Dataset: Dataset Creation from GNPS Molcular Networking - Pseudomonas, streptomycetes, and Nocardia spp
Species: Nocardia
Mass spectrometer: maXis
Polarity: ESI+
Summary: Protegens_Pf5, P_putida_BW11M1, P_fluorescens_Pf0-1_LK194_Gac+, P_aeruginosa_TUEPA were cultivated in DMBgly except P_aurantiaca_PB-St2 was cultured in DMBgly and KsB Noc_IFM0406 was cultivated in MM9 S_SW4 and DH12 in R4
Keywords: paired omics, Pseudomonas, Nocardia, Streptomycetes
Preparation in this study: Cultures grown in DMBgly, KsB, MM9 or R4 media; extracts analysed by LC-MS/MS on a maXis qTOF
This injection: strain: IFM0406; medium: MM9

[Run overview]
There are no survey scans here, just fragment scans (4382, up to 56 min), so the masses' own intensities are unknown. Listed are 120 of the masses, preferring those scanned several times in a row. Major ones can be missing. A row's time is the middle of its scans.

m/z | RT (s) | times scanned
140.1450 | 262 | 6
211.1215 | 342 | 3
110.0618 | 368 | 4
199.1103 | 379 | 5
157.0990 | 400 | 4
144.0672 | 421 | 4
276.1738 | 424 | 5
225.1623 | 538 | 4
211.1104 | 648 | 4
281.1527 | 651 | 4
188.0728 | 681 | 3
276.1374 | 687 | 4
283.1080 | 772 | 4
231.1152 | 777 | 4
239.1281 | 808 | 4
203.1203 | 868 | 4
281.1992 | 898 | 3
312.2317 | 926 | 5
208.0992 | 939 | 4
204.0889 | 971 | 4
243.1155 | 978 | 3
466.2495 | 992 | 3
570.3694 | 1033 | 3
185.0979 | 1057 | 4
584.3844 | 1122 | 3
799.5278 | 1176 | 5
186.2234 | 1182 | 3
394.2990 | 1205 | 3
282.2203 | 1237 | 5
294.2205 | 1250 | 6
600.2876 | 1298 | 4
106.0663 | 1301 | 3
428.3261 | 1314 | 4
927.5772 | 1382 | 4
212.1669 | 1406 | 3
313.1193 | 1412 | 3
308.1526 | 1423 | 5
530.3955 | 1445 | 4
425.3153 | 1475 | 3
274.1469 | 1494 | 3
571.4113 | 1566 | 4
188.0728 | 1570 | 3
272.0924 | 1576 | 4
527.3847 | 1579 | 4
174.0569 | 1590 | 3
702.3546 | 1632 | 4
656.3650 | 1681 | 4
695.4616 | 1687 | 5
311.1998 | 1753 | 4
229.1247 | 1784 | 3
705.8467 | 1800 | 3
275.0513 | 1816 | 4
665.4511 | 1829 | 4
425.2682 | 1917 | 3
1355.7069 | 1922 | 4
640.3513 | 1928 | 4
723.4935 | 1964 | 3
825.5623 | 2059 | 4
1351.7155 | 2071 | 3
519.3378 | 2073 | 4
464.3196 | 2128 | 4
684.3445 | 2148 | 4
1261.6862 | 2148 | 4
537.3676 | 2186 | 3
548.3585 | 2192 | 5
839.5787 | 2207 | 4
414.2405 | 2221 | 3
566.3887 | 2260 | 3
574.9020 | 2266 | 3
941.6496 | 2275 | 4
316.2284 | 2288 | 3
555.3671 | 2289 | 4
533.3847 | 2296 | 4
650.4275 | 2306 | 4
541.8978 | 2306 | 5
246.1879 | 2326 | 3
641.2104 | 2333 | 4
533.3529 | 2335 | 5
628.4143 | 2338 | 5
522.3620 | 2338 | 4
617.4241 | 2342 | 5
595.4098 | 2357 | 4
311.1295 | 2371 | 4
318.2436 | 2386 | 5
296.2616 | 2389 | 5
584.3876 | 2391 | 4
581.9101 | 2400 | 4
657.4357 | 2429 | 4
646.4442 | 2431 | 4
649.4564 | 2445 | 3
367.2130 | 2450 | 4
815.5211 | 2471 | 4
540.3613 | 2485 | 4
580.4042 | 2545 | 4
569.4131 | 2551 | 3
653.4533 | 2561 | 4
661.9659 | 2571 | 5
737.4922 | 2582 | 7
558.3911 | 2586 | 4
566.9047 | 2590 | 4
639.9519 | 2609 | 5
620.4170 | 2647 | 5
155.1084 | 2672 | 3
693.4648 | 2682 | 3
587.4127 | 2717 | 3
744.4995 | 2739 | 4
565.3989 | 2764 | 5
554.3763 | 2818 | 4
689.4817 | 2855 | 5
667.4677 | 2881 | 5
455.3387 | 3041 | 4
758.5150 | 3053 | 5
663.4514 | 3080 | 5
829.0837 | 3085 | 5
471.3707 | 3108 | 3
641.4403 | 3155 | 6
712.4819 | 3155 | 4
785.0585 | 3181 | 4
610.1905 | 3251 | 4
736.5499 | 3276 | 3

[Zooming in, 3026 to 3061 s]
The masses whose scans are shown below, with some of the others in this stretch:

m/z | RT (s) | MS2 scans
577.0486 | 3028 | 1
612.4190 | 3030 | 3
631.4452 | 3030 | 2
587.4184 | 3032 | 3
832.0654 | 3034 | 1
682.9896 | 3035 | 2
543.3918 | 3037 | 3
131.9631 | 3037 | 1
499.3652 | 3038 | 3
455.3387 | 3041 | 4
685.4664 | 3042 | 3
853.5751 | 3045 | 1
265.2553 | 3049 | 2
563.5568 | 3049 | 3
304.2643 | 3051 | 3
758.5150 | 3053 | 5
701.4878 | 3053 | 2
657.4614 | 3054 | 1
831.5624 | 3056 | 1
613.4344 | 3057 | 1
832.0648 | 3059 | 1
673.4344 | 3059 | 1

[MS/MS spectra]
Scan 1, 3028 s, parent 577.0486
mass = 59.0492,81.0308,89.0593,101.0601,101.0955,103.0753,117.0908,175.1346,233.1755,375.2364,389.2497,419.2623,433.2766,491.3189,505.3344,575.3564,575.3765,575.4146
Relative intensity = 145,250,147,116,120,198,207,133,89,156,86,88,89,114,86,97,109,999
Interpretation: Fragments with one fitting formula: 89.0593 C4H9O2+, 59.0492 C3H7O+. Formula: undetermined. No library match.

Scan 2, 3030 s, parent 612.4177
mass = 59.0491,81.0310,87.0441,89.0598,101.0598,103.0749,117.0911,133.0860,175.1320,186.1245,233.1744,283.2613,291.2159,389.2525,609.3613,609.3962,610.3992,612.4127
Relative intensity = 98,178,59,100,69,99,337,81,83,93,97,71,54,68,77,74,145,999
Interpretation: Fragments with one fitting formula: 89.0598 C4H9O2+, 87.0441 C4H7O2+, 59.0491 C3H7O+. Formula: undetermined. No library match.

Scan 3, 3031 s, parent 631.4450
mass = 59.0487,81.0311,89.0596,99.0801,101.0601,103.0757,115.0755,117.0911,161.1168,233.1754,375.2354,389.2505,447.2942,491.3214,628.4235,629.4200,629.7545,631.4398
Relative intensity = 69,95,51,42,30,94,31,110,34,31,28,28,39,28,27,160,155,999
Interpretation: Fragments with one fitting formula: 89.0596 C4H9O2+, 59.0487 C3H7O+. Formula: undetermined. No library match.

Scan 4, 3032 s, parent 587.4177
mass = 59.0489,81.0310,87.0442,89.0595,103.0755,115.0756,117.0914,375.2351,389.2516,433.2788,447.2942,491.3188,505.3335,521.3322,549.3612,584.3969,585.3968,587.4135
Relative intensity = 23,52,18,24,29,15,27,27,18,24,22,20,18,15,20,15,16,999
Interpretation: Fragments with one fitting formula: 89.0595 C4H9O2+, 87.0442 C4H7O2+, 59.0489 C3H7O+. Formula: undetermined. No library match.

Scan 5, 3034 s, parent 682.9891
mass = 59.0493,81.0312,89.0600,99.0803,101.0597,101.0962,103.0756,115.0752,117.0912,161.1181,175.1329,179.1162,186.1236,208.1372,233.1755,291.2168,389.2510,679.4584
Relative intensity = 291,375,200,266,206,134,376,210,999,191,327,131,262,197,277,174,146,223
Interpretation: Fragments with one fitting formula: 161.1181 C8H17O3+, 89.0600 C4H9O2+, 59.0493 C3H7O+. Formula: undetermined. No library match.

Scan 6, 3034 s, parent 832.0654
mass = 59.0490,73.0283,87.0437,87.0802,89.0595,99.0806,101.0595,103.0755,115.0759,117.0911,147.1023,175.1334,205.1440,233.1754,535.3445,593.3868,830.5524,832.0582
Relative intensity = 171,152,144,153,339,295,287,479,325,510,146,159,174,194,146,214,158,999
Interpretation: Fragments with one fitting formula: 147.1023 C7H15O3+, 115.0759 C6H11O2+, 89.0595 C4H9O2+, 87.0437 C4H7O2+, 73.0283 C3H5O2+, 59.0490 C3H7O+. Formula: undetermined. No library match.

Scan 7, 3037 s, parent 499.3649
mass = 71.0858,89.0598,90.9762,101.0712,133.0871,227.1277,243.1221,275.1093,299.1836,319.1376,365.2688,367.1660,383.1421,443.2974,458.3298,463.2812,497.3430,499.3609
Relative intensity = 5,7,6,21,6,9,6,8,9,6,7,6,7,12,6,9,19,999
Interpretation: Mass differences fit C4H8 to 443.2974. Fragments with one fitting formula: 101.0712 C4H9N2O+, 89.0598 C4H9O2+, 71.0858 C5H11+. Formula: undetermined. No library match.

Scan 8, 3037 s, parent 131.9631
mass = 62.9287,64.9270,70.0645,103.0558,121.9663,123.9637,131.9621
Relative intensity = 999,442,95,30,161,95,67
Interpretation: Reads as inorganic or metal-containing ion. (p = 0.80)

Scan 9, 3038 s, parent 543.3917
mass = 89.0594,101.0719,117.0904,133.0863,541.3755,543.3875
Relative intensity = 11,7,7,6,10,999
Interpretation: Tentative composition C28H56NaO8+. (p = 0.51).
Peaks:
  117.0904 C6H13O2+
  543.3875 C28H56NaO8+ (precursor)
Candidates for C28H56O8 [M+Na]+, with the chance of each:
  CCCCCCCCCCCCCCCCOCCOCCOCCOCCOCCOCC(=O)O (0.15)
  not listed (0.85)

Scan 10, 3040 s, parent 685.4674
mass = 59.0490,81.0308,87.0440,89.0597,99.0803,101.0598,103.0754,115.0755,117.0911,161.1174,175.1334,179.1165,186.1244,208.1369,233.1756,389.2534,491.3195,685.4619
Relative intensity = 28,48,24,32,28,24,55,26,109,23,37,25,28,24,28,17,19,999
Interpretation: Fragments with one fitting formula: 89.0597 C4H9O2+, 87.0440 C4H7O2+, 59.0490 C3H7O+. Formula: undetermined. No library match.

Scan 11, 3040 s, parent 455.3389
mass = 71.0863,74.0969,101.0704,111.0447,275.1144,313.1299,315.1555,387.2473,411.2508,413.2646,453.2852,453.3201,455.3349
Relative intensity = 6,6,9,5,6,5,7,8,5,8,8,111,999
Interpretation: Fragments with one fitting formula: 101.0704 C4H9N2O+, 74.0969 C4H12N+, 71.0863 C5H11+. Formula: undetermined. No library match.

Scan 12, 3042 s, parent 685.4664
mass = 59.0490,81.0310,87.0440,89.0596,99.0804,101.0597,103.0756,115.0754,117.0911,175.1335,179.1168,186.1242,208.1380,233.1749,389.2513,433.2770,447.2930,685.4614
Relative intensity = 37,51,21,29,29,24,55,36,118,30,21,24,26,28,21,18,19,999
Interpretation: Fragments with one fitting formula: 89.0596 C4H9O2+, 87.0440 C4H7O2+, 59.0490 C3H7O+. Formula: undetermined. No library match.

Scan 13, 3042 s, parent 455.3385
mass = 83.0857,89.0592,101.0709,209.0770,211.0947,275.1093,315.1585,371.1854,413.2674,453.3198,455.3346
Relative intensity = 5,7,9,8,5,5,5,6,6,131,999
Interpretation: Fragments with one fitting formula: 101.0709 C4H9N2O+, 89.0592 C4H9O2+. Candidate ion formulas, none certain: C22H43N6O4+ 0.09. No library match.

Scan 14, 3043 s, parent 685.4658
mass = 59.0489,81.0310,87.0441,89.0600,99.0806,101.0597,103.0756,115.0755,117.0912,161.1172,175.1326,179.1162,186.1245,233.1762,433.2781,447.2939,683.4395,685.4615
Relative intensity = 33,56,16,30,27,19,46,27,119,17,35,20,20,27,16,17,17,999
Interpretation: Fragments with one fitting formula: 89.0600 C4H9O2+, 87.0441 C4H7O2+, 59.0489 C3H7O+. Formula: undetermined. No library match.

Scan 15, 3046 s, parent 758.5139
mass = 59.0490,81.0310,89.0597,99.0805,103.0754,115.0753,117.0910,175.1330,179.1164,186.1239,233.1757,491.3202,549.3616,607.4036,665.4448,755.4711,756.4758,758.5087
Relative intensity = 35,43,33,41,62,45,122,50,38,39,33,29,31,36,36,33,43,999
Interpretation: Fragments with one fitting formula: 89.0597 C4H9O2+, 59.0490 C3H7O+. Candidate ion formulas, none certain: C40H72NO12+ 0.17. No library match.

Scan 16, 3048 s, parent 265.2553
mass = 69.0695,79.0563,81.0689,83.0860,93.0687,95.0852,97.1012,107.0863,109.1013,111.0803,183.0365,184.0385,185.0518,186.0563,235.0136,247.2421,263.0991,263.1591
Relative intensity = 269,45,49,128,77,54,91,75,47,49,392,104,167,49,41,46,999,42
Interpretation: The ion is C18H33O+. Much of the strong signal is not assigned to this ion.

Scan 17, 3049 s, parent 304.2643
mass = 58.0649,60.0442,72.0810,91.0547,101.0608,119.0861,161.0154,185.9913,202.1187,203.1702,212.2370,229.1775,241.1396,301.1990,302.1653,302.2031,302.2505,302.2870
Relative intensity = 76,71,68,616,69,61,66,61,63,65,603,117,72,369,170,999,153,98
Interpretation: Fragments with one fitting formula: 119.0861 C9H11+, 101.0608 C5H9O2+, 91.0547 C7H7+, 72.0810 C4H10N+, 60.0442 C2H6NO+, 58.0649 C3H8N+. Formula: undetermined. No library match.

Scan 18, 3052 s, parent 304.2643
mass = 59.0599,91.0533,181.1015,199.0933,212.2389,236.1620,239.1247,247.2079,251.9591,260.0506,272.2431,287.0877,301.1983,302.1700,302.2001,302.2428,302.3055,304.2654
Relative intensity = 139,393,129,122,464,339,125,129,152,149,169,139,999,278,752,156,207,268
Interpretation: Tentative composition C20H34NO+. This spectrum alone may not be enough to confirm it.

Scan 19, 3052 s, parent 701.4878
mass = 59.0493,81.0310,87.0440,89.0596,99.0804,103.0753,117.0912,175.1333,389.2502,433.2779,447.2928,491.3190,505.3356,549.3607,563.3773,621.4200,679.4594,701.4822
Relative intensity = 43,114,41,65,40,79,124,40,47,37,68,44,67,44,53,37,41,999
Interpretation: Likely formula C36H70O11 ([M+Na]+, ion C36H70NaO11+). Another ion of the same compound would help confirm this. (p = 0.77).
Peaks:
  59.0493 C3H7O+
  81.0310 C3H6NaO+
  87.0440 C4H7O2+
  89.0596 C4H9O2+
  99.0804 C6H11O+
  103.0753 C5H11O2+
  117.0912 C6H13O2+
  175.1333 C9H19O3+
  389.2502 C18H38NaO7+
  701.4822 C36H70NaO11+ (precursor)

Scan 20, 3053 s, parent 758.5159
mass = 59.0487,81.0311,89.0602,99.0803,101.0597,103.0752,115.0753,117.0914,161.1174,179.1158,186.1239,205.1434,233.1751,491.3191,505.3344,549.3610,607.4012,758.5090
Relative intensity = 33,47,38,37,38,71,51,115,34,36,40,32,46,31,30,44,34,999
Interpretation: Fragments with one fitting formula: 89.0602 C4H9O2+, 59.0487 C3H7O+. Formula: undetermined. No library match.

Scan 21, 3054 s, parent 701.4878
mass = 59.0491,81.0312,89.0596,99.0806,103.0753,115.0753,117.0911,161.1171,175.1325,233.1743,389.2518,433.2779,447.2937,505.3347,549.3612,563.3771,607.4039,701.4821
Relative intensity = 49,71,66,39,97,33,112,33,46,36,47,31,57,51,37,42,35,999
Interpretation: Tentative composition C36H70NaO11+. Another ion of the same compound would help confirm this. (p = 0.64).
Peaks:
  59.0491 C3H7O+
  81.0312 C3H6NaO+
  89.0596 C4H9O2+
  99.0806 C6H11O+
  103.0753 C5H11O2+
  115.0753 C6H11O2+
  117.0911 C6H13O2+
  161.1171 C8H17O3+
  175.1325 C9H19O3+
  233.1743 C12H25O4+
  701.4821 C36H70NaO11+ (precursor)

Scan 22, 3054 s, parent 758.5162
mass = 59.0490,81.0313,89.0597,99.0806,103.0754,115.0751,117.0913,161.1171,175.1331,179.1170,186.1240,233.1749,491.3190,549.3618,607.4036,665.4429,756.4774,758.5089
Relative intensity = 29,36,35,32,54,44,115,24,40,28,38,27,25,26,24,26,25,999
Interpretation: Fragments with one fitting formula: 89.0597 C4H9O2+, 59.0490 C3H7O+. Formula: undetermined. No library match.

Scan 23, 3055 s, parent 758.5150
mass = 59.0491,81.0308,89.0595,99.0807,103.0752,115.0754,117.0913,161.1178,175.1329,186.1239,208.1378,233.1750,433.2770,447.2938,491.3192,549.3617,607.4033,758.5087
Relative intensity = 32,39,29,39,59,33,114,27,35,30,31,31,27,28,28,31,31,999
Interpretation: Fragments with one fitting formula: 161.1178 C8H17O3+, 89.0595 C4H9O2+, 59.0491 C3H7O+. Candidate ion formulas, none certain: C40H72NO12+ 0.18. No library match.

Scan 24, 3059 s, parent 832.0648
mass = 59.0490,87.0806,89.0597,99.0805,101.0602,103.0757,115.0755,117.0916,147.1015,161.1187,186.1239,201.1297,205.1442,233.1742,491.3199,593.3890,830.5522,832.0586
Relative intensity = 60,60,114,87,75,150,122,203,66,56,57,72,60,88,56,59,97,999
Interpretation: Fragments with one fitting formula: 117.0916 C6H13O2+, 101.0602 C5H9O2+, 89.0597 C4H9O2+, 59.0490 C3H7O+. Formula: undetermined. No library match.

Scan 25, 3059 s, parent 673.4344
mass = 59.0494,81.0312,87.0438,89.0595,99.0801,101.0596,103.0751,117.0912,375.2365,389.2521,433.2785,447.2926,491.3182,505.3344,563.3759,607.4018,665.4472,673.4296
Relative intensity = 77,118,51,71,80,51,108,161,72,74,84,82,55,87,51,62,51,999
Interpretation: Tentative composition C34H66KO10+. Another ion of the same compound would help confirm this. (p = 0.52).
Peaks:
  59.0494 C3H7O+
  87.0438 C4H7O2+
  99.0801 C6H11O+
  101.0596 C5H9O2+
  103.0751 C5H11O2+
  117.0912 C6H13O2+
  375.2365 C19H35O7+
  389.2521 C20H37O7+
  433.2785 C22H41O8+
  447.2926 C23H43O8+
  491.3182 C25H47O9+
  505.3344 C26H49O9+
  563.3759 C29H55O10+
  607.4018 C33H60KO7+
  673.4296 C34H66KO10+ (precursor)

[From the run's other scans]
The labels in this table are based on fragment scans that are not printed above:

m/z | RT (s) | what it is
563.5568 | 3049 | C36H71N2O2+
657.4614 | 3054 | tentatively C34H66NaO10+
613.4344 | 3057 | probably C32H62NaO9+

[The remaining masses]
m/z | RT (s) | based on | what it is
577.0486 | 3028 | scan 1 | not assigned
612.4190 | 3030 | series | probably a PEG-type polymer or detergent, one of a series with steps of C2H4O
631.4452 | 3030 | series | probably a PEG-type polymer or detergent, one of a series with steps of C2H4O
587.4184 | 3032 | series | probably a PEG-type polymer or detergent, one of a series with steps of C2H4O
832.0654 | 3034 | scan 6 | not assigned
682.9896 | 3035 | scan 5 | not assigned
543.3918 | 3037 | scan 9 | tentatively C28H56NaO8+, in a PEG-type series, so probably a contaminant
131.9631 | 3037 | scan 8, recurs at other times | probably an inorganic or metal-containing ion (perhaps background, or a peak's tail)
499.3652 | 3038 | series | probably a PEG-type polymer or detergent, one of a series with steps of C2H4O
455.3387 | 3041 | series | probably a PEG-type polymer or detergent, one of a series with steps of C2H4O
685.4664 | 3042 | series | probably a PEG-type polymer or detergent, one of a series with steps of C2H4O
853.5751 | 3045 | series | probably a PEG-type polymer or detergent, one of a series with steps of C2H4O
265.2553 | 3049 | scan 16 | probably C18H33O+ (the spectrum may be mixed)
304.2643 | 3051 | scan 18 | tentatively C20H34NO+
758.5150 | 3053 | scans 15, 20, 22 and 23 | not assigned
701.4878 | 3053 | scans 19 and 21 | probably C36H70O11 [M+Na]+
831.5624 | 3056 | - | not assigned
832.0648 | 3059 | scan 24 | not assigned
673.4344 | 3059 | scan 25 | tentatively C34H66KO10+